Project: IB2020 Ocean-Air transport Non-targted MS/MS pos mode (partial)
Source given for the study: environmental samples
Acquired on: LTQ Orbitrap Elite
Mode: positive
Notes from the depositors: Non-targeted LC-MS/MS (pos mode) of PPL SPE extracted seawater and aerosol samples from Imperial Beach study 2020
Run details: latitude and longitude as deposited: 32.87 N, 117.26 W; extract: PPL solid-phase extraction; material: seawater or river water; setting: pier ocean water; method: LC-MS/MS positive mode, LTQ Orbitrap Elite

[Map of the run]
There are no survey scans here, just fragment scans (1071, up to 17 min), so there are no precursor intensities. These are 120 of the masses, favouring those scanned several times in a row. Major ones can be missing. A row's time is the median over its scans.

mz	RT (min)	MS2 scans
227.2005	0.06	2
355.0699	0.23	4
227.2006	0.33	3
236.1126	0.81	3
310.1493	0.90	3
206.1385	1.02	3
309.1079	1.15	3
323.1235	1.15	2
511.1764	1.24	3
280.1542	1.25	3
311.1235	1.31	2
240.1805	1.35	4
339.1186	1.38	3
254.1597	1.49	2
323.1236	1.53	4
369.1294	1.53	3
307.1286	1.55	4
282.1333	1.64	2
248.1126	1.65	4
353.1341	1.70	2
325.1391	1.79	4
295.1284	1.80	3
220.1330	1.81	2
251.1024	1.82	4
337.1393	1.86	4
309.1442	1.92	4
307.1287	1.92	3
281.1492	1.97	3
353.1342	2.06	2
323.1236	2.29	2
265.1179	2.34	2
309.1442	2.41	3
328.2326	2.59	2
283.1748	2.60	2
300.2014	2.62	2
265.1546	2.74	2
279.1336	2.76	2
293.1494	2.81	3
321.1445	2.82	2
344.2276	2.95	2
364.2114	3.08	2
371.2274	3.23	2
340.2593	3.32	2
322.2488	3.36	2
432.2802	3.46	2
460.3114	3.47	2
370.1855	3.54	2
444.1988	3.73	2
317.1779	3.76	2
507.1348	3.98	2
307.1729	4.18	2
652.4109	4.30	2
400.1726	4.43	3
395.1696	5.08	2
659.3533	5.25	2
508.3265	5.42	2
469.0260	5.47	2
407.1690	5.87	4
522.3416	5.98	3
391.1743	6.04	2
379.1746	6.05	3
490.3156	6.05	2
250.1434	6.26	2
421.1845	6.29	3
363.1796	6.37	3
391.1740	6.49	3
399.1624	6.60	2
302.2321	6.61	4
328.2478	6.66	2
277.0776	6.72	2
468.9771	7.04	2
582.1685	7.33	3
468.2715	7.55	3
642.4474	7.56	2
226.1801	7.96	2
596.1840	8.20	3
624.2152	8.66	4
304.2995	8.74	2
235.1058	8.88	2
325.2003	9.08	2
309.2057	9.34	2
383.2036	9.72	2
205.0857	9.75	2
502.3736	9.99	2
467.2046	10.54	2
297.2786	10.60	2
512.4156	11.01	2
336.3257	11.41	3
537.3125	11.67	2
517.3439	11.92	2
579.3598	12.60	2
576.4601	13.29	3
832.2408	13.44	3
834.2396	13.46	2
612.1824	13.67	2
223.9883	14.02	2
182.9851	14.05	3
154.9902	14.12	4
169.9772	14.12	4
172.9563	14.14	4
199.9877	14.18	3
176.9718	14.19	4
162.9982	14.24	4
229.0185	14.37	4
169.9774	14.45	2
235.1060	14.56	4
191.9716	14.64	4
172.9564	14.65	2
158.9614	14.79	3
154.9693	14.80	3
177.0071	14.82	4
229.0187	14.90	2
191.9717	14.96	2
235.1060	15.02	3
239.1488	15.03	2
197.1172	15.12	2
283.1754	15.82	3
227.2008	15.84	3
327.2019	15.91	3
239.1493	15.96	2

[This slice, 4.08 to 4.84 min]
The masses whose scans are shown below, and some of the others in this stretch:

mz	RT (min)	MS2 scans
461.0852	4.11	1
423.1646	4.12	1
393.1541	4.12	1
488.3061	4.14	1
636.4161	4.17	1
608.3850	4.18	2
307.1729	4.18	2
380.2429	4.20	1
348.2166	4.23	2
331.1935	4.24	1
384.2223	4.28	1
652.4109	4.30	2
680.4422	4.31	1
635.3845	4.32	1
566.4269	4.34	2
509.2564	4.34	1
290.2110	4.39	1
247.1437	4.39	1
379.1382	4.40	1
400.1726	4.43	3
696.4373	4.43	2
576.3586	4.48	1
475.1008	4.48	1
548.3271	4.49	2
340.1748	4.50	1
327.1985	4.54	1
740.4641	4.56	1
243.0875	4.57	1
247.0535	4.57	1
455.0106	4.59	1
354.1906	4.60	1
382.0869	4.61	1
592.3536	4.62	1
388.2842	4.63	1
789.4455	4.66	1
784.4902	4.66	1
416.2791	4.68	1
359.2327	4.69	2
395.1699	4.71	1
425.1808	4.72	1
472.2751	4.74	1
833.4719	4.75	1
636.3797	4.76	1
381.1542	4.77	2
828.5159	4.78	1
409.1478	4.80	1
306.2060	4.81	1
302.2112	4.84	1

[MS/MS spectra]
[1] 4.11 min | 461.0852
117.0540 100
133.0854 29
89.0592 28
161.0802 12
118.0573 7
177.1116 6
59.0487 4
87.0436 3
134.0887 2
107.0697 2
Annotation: Low-mass fragments fit 161.0802 C7H13O4+, 133.0854 C6H13O3+, 117.0540 C5H9O3+, 89.0592 C4H9O2+. Often a marker: 133.0854 (polyethylene glycol unit), 89.0592 (polyethylene glycol unit); isomers are possible. Tentative formulas, best first: C25H17O9+, score 0.24. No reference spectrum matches.

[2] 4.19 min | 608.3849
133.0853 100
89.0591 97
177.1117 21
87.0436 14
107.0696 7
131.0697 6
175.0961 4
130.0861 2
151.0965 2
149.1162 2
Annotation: HO-PEG13-OH, OCCOCCOCCOCCOCCOCCOCCOCCOCCOCCOCCOCCOCCO; C26H54O14, [M+NH4]+. No standard was run. Class: Organooxygen compounds.
Peak formulas, by exact mass:
177.1117: C8H17O4+ from *CCOCCOCCOCCO
175.0961: C8H15O4+
133.0853: C6H13O3+ from *CCOCCOCCO
131.0697: C6H11O3+
107.0696: C4H11O3+ from *OCCOCCO
89.0591: C4H9O2+ from *CCOCCO
87.0436: C4H7O2+
Candidates for C26H54O14 [M+NH4]+, with the chance of each:
HO-PEG13-OH, OCCOCCOCCOCCOCCOCCOCCOCCOCCOCCOCCOCCOCCO, p=97%
other, p=3%

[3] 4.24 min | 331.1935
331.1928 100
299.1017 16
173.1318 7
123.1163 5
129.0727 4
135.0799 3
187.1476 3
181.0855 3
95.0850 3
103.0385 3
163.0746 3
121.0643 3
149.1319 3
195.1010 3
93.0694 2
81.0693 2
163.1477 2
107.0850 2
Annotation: Low-mass fragments fit 173.1318 C13H17+, 163.1477 C12H19+, 149.1319 C11H17+, 123.1163 C9H15+, 121.0643 C8H9O+, 107.0850 C8H11+, 103.0385 C4H7O3+, 95.0850 C7H11+, 93.0694 C7H9+, 81.0693 C6H9+. No formula scored well. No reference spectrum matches.

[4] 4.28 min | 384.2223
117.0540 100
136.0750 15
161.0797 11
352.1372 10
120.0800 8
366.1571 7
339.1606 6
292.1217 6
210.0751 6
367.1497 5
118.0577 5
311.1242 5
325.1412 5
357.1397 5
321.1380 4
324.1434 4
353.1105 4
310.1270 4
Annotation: Low-mass fragments fit 136.0750 C8H10NO+, 120.0800 C8H10N+, 117.0540 C5H9O3+. Tentative formulas, best first: C16H34NO9+, score 0.42. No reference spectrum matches.

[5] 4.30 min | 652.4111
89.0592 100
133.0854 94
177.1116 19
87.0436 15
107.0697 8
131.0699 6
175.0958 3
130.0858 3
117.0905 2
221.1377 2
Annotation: Level 3: C28H58O15 | [M+NH4]+ | HO-PEG14-OH or isomer | OCCOCCOCCOCCOCCOCCOCCOCCOCCOCCOCCOCCOCCOCCO.
Peak formulas, by exact mass:
221.1377: C10H21O5+
177.1116: C8H17O4+
175.0958: C8H15O4+
133.0854: C6H13O3+
131.0699: C6H11O3+
117.0905: C6H13O2+
89.0592: C4H9O2+
87.0436: C4H7O2+

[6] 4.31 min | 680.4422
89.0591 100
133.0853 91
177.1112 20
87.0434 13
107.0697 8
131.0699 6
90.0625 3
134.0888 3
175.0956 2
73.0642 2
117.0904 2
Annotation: Likely formula C30H62O15 ([M+NH4]+, ion C30H66NO15+). Class: Organooxygen compounds.
Peak formulas, by exact mass:
177.1112: C8H17O4+
133.0853: C6H13O3+
131.0699: C6H11O3+
107.0697: C4H11O3+
89.0591: C4H9O2+
87.0434: C4H7O2+
Candidates for C30H62O15 [M+NH4]+, with the chance of each:
CCOCCOCCOCCOCCOCCOCCOCCOCCOCCOCCOCCOCCOCCOCCO, p=43%
OCCOCCOCCOCCOCCOCCOCCCCOCCOCCOCCOCCOCCOCCOCCO, p=17%
other, p=40%

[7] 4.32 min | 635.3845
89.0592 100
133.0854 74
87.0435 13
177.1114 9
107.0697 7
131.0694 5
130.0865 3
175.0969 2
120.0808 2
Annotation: Appears at about the same time as scan 5, and together they fit one molecule, C28H58O15, as [M+NH4]+ there and [M+H]+ here. [M+H]+ of C28H58O15, probably HO-PEG14-OH, OCCOCCOCCOCCOCCOCCOCCOCCOCCOCCOCCOCCOCCOCCO. Class: Organooxygen compounds.
Peak formulas, by exact mass:
177.1114: C8H17O4+ from *CCOCCOCCOCCO
133.0854: C6H13O3+ from *CCOCCOCCO
131.0694: C6H11O3+
107.0697: C4H11O3+ from *OCCOCCO
89.0592: C4H9O2+ from *CCOCCO
87.0435: C4H7O2+
Candidates for C28H58O15 [M+H]+, with the chance of each:
HO-PEG14-OH, OCCOCCOCCOCCOCCOCCOCCOCCOCCOCCOCCOCCOCCOCCO, p=83%
other, p=17%

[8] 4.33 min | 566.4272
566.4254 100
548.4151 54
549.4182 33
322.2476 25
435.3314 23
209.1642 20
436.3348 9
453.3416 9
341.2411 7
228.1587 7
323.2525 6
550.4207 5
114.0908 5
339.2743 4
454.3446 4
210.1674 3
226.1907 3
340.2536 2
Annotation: Likely formula C30H55N5O5 ([M+H]+, ion C30H56N5O5+).
Peak formulas, by exact mass:
566.4254: C30H56N5O5+ (precursor)
548.4151: C30H54N5O4+ (loss of H2O)
453.3416: C24H45N4O4+ (loss of C6H11NO)
435.3314: C24H43N4O3+ (loss of C6H13NO2)
341.2411: C18H33N2O4+
340.2536: C13H34N5O5+
339.2743: C18H35N4O2+
322.2476: C18H32N3O2+
228.1587: C12H22NO3+
226.1907: C12H24N3O+
209.1642: C12H21N2O+
114.0908: C6H12NO+
Candidates for C30H55N5O5 [M+H]+, with the chance of each:
O=C1CCCCCNC(=O)CCCCCNC(=O)CCCCCNC(=O)CCCCCNC(=O)CCCCCN1, p=45%
other, p=55%

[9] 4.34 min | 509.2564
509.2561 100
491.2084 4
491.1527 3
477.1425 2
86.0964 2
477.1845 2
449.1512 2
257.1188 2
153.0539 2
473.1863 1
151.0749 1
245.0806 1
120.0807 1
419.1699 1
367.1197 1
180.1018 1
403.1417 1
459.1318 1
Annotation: Low-mass fragments fit 153.0539 C8H9O3+, 151.0749 C9H11O2+, 120.0807 C8H10N+, 86.0964 C5H12N+. Often a marker: 120.0807 (phenylalanine immonium), 86.0964 (leucine or isoleucine immonium); isomers are possible. No formula scored well. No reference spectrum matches.

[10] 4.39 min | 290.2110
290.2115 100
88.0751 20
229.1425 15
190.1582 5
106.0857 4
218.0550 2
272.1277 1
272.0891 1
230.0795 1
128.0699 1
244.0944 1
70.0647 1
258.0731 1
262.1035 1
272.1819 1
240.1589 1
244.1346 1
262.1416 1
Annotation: Best ion formula, uncertain: C18H28NO2+.
Peak formulas, by exact mass:
290.2115: C18H28NO2+ (precursor)
190.1582: C13H20N+ (loss of C5H8O2)
128.0699: C6H10NO2+ (loss of C12H18)
106.0857: C4H12NO2+ (loss of C14H16)
88.0751: C4H10NO+

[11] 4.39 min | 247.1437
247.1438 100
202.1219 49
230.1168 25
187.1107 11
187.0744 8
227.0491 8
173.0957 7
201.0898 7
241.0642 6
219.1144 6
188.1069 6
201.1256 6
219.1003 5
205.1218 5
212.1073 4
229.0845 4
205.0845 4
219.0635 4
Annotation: The ion is C14H19N2O2+.
Peak formulas, by exact mass:
247.1438: C14H19N2O2+ (precursor)
230.1168: C14H16NO2+ (loss of NH3)
205.1218: C13H17O2+ (loss of CH2N2)
202.1219: C13H16NO+ (loss of CH3NO)
201.0898: C13H13O2+ (loss of CH6N2)
188.1069: C12H14NO+ (loss of C2H5NO)
187.1107: C13H15O+ (loss of CH4N2O)
187.0744: C12H11O2+ (loss of C2H8N2)
173.0957: C12H13O+ (loss of C2H6N2O)

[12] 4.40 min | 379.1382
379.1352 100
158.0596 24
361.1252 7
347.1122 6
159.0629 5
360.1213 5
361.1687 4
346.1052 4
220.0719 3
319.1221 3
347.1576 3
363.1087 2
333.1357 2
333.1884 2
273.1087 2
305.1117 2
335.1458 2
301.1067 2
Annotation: The ion is C19H23O8+. This scan alone may not settle the call.

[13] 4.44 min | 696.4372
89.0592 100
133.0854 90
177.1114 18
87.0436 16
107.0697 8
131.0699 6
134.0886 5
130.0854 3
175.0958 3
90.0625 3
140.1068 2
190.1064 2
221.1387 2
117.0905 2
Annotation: [M+NH4]+ of C30H62O16, probably HO-PEG15-OH, OCCOCCOCCOCCOCCOCCOCCOCCOCCOCCOCCOCCOCCOCCOCCO. Class: Organooxygen compounds.
Peak formulas, by exact mass:
177.1114: C8H17O4+ from *CCOCCOCCOCCO
133.0854: C6H13O3+ from *CCOCCOCCO
131.0699: C6H11O3+
107.0697: C4H11O3+ from *OCCOCCO
89.0592: C4H9O2+ from *CCOCCO
87.0436: C4H7O2+
Candidates for C30H62O16 [M+NH4]+, with the chance of each:
HO-PEG15-OH, OCCOCCOCCOCCOCCOCCOCCOCCOCCOCCOCCOCCOCCOCCOCCO, p=89%
other, p=11%

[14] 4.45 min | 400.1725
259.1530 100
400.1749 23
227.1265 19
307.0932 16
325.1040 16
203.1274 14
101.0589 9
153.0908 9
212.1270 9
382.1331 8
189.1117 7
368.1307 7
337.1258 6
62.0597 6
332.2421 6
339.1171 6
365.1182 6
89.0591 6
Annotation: Best ion formula, uncertain: C15H31NO9P+. Class: Glycerophospholipids.
Peak formulas, by exact mass:
400.1749: C15H31NO9P+ (precursor)
325.1040: C12H22O8P+ (loss of C3H9NO)
307.0932: C12H20O7P+
259.1530: C13H23O5+ (loss of C2H8NO4P)
227.1265: C12H19O4+
212.1270: C11H18NO3+
203.1274: C10H19O4+ (loss of C5H12NO5P)
189.1117: C9H17O4+
153.0908: C9H13O2+
101.0589: C5H9O2+
89.0591: C4H9O2+
62.0597: C2H8NO+

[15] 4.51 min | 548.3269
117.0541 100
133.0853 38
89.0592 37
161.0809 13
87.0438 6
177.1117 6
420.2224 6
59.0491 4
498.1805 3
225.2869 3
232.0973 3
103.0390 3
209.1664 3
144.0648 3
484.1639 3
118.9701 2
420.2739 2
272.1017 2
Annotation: [M+NH4]+ of C23H46O13, probably COC(=O)COCCOCCOCCOCCOCCOCCOCCOCCOCCOCCO. Class: Carboxylic acids and derivatives.
Peak formulas, by exact mass:
177.1117: C8H17O4+ from *CCOCCOCCOCCO
161.0809: C7H13O4+
133.0853: C6H13O3+ from *CCOCCOCCO
117.0541: C5H9O3+
89.0592: C4H9O2+ from *CCOCCO
87.0438: C4H7O2+
Candidates for C23H46O13 [M+NH4]+, with the chance of each:
COC(=O)COCCOCCOCCOCCOCCOCCOCCOCCOCCOCCO, p=71%
O=C(O)CCOCCOCCOCCOCCOCCOCCOCCOCCOCCOCCO, p=4%
other, p=25%

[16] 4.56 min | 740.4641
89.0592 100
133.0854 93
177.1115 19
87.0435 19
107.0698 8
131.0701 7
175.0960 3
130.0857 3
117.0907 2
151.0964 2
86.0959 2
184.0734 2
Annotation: [M+NH4]+ of C32H66O17, probably HO-PEG16-OH, OCCOCCOCCOCCOCCOCCOCCOCCOCCOCCOCCOCCOCCOCCOCCOCCO. Class: Organooxygen compounds.
Peak formulas, by exact mass:
177.1115: C8H17O4+ from *CCOCCOCCOCCO
133.0854: C6H13O3+ from *CCOCCOCCO
131.0701: C6H11O3+
107.0698: C4H11O3+ from *OCCOCCO
89.0592: C4H9O2+ from *CCOCCO
87.0435: C4H7O2+
Candidates for C32H66O17 [M+NH4]+, with the chance of each:
HO-PEG16-OH, OCCOCCOCCOCCOCCOCCOCCOCCOCCOCCOCCOCCOCCOCCOCCOCCO, p=84%
other, p=16%

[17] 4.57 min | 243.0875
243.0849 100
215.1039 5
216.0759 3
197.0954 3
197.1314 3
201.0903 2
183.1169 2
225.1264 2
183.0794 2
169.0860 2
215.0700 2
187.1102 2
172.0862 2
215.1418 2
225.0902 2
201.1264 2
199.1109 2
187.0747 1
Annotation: Mass differences fit HCN to 216.0759, C2H2O3 to 169.0860. Low-mass fragments fit 172.0862 C10H10N3+. No formula scored well. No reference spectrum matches.

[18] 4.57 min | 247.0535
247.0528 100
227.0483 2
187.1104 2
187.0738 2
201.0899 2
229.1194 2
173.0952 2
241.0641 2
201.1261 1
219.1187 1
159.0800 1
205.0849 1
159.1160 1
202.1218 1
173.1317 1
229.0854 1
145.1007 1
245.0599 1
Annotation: No formula scored well. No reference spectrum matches.

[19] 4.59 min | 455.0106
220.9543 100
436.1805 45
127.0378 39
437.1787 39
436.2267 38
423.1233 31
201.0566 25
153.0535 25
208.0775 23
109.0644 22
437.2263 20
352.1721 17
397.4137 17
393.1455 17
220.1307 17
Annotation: Low-mass fragments fit 153.0535 C8H9O3+, 109.0644 C7H9O+. No formula scored well. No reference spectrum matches.

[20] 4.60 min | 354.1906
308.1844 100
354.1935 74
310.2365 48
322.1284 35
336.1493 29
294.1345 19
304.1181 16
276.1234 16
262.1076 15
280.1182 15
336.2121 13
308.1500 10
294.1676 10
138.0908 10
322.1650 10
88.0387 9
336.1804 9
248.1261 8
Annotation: Mass differences fit CH2O2 to 308.1844, C2H4O2 to 294.1676. Low-mass fragments fit 138.0908 C8H12NO+, 88.0387 C3H6NO2+. No formula scored well. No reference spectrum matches.

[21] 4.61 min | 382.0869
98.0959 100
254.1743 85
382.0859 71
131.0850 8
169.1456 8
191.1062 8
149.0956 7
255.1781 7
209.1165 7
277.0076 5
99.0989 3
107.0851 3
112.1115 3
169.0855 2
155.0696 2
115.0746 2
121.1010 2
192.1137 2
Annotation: Low-mass fragments fit 149.0956 C10H13O+, 131.0850 C10H11+, 98.0959 C6H12N+. No formula scored well. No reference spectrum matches.

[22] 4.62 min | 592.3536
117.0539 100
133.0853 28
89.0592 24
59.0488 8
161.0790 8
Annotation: [M+NH4]+ of C25H50O14, probably COC(=O)COCCOCCOCCOCCOCCOCCOCCOCCOCCOCCOCCO. Class: Carboxylic acids and derivatives.
Peak formulas, by exact mass:
133.0853: C6H13O3+ from *CCOCCOCCO
117.0539: C5H9O3+
89.0592: C4H9O2+ from *CCOCCO
59.0488: C3H7O+
Candidates for C25H50O14 [M+NH4]+, with the chance of each:
COC(=O)COCCOCCOCCOCCOCCOCCOCCOCCOCCOCCOCCO, p=73%
other, p=27%

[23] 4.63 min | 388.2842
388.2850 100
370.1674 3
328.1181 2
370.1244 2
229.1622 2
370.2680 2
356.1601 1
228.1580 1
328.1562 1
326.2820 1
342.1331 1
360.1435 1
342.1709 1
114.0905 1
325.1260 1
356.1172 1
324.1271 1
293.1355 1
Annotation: Best ion formula, uncertain: C24H38NO3+.

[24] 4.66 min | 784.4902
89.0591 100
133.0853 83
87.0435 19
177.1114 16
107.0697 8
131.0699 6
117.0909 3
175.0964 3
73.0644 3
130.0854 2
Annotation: [M+NH4]+ of C34H70O18, probably HO-PEG17-OH, OCCOCCOCCOCCOCCOCCOCCOCCOCCOCCOCCOCCOCCOCCOCCOCCOCCO. Class: Organooxygen compounds.
Peak formulas, by exact mass:
177.1114: C8H17O4+ from *CCOCCOCCOCCO
133.0853: C6H13O3+ from *CCOCCOCCO
131.0699: C6H11O3+
107.0697: C4H11O3+ from *OCCOCCO
89.0591: C4H9O2+ from *CCOCCO
87.0435: C4H7O2+
Candidates for C34H70O18 [M+NH4]+, with the chance of each:
HO-PEG17-OH, OCCOCCOCCOCCOCCOCCOCCOCCOCCOCCOCCOCCOCCOCCOCCOCCOCCO, p=87%
other, p=13%

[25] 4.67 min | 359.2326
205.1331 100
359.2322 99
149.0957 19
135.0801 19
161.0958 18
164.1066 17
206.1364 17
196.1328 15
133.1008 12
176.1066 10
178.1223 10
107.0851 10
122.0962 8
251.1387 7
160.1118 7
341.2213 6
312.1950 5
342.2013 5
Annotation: The ion is C21H31N2O3+.
Peak formulas, by exact mass:
359.2322: C21H31N2O3+ (precursor)
341.2213: C21H29N2O2+ (loss of H2O)
312.1950: C20H26NO2+ (loss of CH5NO)
251.1387: C13H19N2O3+ (loss of C8H12)
205.1331: C12H17N2O+ (loss of C9H14O2)
196.1328: C11H18NO2+ (loss of C10H13NO)
178.1223: C11H16NO+ (loss of C10H15NO2)
176.1066: C11H14NO+ (loss of C10H17NO2)
164.1066: C10H14NO+ (loss of C11H17NO2)
161.0958: C11H13O+ (loss of C10H18N2O2)
160.1118: C11H14N+ (loss of C10H17NO3)
149.0957: C10H13O+
135.0801: C9H11O+
133.1008: C10H13+
122.0962: C8H12N+
107.0851: C8H11+

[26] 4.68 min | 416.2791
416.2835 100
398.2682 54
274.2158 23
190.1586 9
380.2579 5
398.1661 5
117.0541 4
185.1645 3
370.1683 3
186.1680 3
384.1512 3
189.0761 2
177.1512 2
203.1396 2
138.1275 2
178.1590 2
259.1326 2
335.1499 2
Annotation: Tentative formulas, best first: C25H38NO4+, score 0.97. If right, neutral C25H37NO4, [M+H]+. If C25H38NO4+: fragment formulas: 398.2682 C25H36NO3+, 274.2158 C18H28NO+, 190.1586 C13H20N+, 117.0541 C5H9O3+. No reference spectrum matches.

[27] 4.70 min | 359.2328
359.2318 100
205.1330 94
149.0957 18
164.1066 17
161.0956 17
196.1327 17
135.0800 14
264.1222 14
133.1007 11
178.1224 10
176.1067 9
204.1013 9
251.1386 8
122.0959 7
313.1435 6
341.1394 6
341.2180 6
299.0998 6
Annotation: The ion is C21H31N2O3+.
Peak formulas, by exact mass:
359.2318: C21H31N2O3+ (precursor)
251.1386: C13H19N2O3+ (loss of C8H12)
205.1330: C12H17N2O+ (loss of C9H14O2)
204.1013: C12H14NO2+ (loss of C9H17NO)
196.1327: C11H18NO2+ (loss of C10H13NO)
178.1224: C11H16NO+ (loss of C10H15NO2)
176.1067: C11H14NO+ (loss of C10H17NO2)
164.1066: C10H14NO+ (loss of C11H17NO2)
161.0956: C11H13O+ (loss of C10H18N2O2)
149.0957: C10H13O+
135.0800: C9H11O+
133.1007: C10H13+
122.0959: C8H12N+

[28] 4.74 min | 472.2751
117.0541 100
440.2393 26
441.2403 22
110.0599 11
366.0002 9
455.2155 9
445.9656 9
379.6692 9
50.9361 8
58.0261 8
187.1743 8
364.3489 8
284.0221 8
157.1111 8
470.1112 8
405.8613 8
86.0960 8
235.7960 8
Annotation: Likely formula C20H38O11 ([M+NH4]+, ion C20H42NO11+). This scan alone may not settle the call.
Peak formulas, by exact mass:
117.0541: C5H9O3+
Candidates for C20H38O11 [M+NH4]+, with the chance of each:
CCOC(=O)CCOCCOCCOCCOCCOCCOCCOCC(=O)OC, p=11%
COC(=O)COCCOCCOCCOCCOCCOCCOCCOCC(C)=O (in silico), p=4%
COC(=O)CCCOCCOCCOCCOCCOCCOCCOCC(=O)OC (in silico), p=3%
other, p=82%

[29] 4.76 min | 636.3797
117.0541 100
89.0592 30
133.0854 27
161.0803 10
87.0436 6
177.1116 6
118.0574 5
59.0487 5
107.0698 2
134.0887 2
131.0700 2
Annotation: [M+NH4]+ of C27H54O15, probably COC(=O)COCCOCCOCCOCCOCCOCCOCCOCCOCCOCCOCCOCCO. Class: Carboxylic acids and derivatives.
Peak formulas, by exact mass:
177.1116: C8H17O4+ from *CCOCCOCCOCCO
161.0803: C7H13O4+
133.0854: C6H13O3+ from *CCOCCOCCO
117.0541: C5H9O3+
89.0592: C4H9O2+ from *CCOCCO
87.0436: C4H7O2+
59.0487: C3H7O+
Candidates for C27H54O15 [M+NH4]+, with the chance of each:
COC(=O)COCCOCCOCCOCCOCCOCCOCCOCCOCCOCCOCCOCCO, p=74%
O=C(O)CCOCCOCCOCCOCCOCCOCCOCCOCCOCCOCCOCCOCCO, p=6%
other, p=20%

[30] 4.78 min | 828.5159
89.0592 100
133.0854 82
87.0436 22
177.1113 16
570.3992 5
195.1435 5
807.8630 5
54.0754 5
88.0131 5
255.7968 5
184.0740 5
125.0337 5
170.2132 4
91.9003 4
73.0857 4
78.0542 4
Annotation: [M+NH4]+ of C36H74O19; best candidate, uncertain: OCCOCCOCCOCCOCCOCCOCCOCCOCCOCCOCCOCCOCCOCCOCCOCCOCCOCCO. Class: Organooxygen compounds.
Peak formulas, by exact mass:
177.1113: C8H17O4+
133.0854: C6H13O3+
89.0592: C4H9O2+
87.0436: C4H7O2+
Candidates for C36H74O19 [M+NH4]+, with the chance of each:
OCCOCCOCCOCCOCCOCCOCCOCCOCCOCCOCCOCCOCCOCCOCCOCCOCCOCCO, p=68%
other, p=32%

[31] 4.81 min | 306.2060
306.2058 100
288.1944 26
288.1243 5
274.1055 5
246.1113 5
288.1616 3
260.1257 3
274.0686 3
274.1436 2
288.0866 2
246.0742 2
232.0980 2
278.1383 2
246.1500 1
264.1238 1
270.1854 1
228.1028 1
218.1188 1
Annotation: Mass differences fit H2O to 288.1944. Tentative formulas, best first: C18H28NO3+, score 0.37. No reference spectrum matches.

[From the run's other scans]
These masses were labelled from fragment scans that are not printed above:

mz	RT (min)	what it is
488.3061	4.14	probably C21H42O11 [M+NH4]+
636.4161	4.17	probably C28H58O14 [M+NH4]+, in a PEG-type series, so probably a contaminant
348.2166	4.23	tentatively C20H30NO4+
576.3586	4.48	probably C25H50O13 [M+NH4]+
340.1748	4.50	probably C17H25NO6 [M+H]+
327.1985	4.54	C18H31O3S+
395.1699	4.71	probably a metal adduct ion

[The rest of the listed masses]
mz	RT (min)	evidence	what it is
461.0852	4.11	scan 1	unassigned
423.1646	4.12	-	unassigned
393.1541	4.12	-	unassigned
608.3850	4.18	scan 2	HO-PEG13-OH, C26H54O14 [M+NH4]+, usually a lab contaminant
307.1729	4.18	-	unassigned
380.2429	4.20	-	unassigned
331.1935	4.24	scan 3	unassigned
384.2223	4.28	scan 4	unassigned
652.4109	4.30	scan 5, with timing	probably [M+NH4]+ of the molecule that gives 635.3845 (likely HO-PEG14-OH), usually a lab contaminant
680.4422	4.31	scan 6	probably C30H62O15 [M+NH4]+, in a PEG-type series, so probably a contaminant
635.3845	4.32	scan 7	likely HO-PEG14-OH, C28H58O15 [M+H]+, usually a lab contaminant
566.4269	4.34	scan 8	probably C30H55N5O5 [M+H]+
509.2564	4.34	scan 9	unassigned
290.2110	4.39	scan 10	tentatively C18H28NO2+
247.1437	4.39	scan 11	C14H19N2O2+
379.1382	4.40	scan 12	probably C19H23O8+
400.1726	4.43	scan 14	tentatively C15H31NO9P+
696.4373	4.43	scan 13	likely HO-PEG15-OH, C30H62O16 [M+NH4]+, usually a lab contaminant
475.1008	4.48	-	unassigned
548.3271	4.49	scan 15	likely COC(=O)COCCOCCOCCOCCOCCOCCOCCOCCOCCOCCO, C23H46O13 [M+NH4]+, usually a lab contaminant
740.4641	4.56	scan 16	likely HO-PEG16-OH, C32H66O17 [M+NH4]+, usually a lab contaminant
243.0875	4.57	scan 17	unassigned
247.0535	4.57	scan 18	unassigned
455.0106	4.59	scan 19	unassigned
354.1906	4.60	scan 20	unassigned
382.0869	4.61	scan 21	unassigned
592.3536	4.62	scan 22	likely COC(=O)COCCOCCOCCOCCOCCOCCOCCOCCOCCOCCOCCO, C25H50O14 [M+NH4]+, usually a lab contaminant
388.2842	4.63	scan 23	tentatively C24H38NO3+
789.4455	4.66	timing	probably [M+Na]+ of the molecule that gives 784.4902 (likely HO-PEG17-OH), usually a lab contaminant
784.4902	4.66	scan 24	likely HO-PEG17-OH, C34H70O18 [M+NH4]+, usually a lab contaminant
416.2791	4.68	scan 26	unassigned
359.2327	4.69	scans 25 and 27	C21H31N2O3+
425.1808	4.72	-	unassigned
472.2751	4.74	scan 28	probably C20H38O11 [M+NH4]+
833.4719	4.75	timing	probably [M+Na]+ of the molecule that gives 828.5159 (C36H74O19), usually a lab contaminant
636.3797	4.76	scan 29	likely COC(=O)COCCOCCOCCOCCOCCOCCOCCOCCOCCOCCOCCOCCO, C27H54O15 [M+NH4]+, usually a lab contaminant
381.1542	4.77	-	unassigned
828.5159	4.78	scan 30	tentatively OCCOCCOCCOCCOCCOCCOCCOCCOCCOCCOCCOCCOCCOCCOCCOCCOCCOCCO, C36H74O19 [M+NH4]+, usually a lab contaminant
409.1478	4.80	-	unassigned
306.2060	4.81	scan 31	unassigned
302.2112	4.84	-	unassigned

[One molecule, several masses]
- At 4.32 min, 2 masses probably come from one molecule, likely HO-PEG14-OH (C28H58O15), usually a lab contaminant: 635.3845 [M+H]+ and 652.4109 [M+NH4]+.
- At 4.66 min, 2 masses probably come from one molecule, likely HO-PEG17-OH (C34H70O18), usually a lab contaminant: 784.4902 [M+NH4]+ and 789.4455 [M+Na]+.
- At 4.78 min, 2 masses probably come from one molecule, tentatively OCCOCCOCCOCCOCCOCCOCCOCCOCCOCCOCCOCCOCCOCCOCCOCCOCCOCCO (C36H74O19), usually a lab contaminant: 828.5159 [M+NH4]+ and 833.4719 [M+Na]+.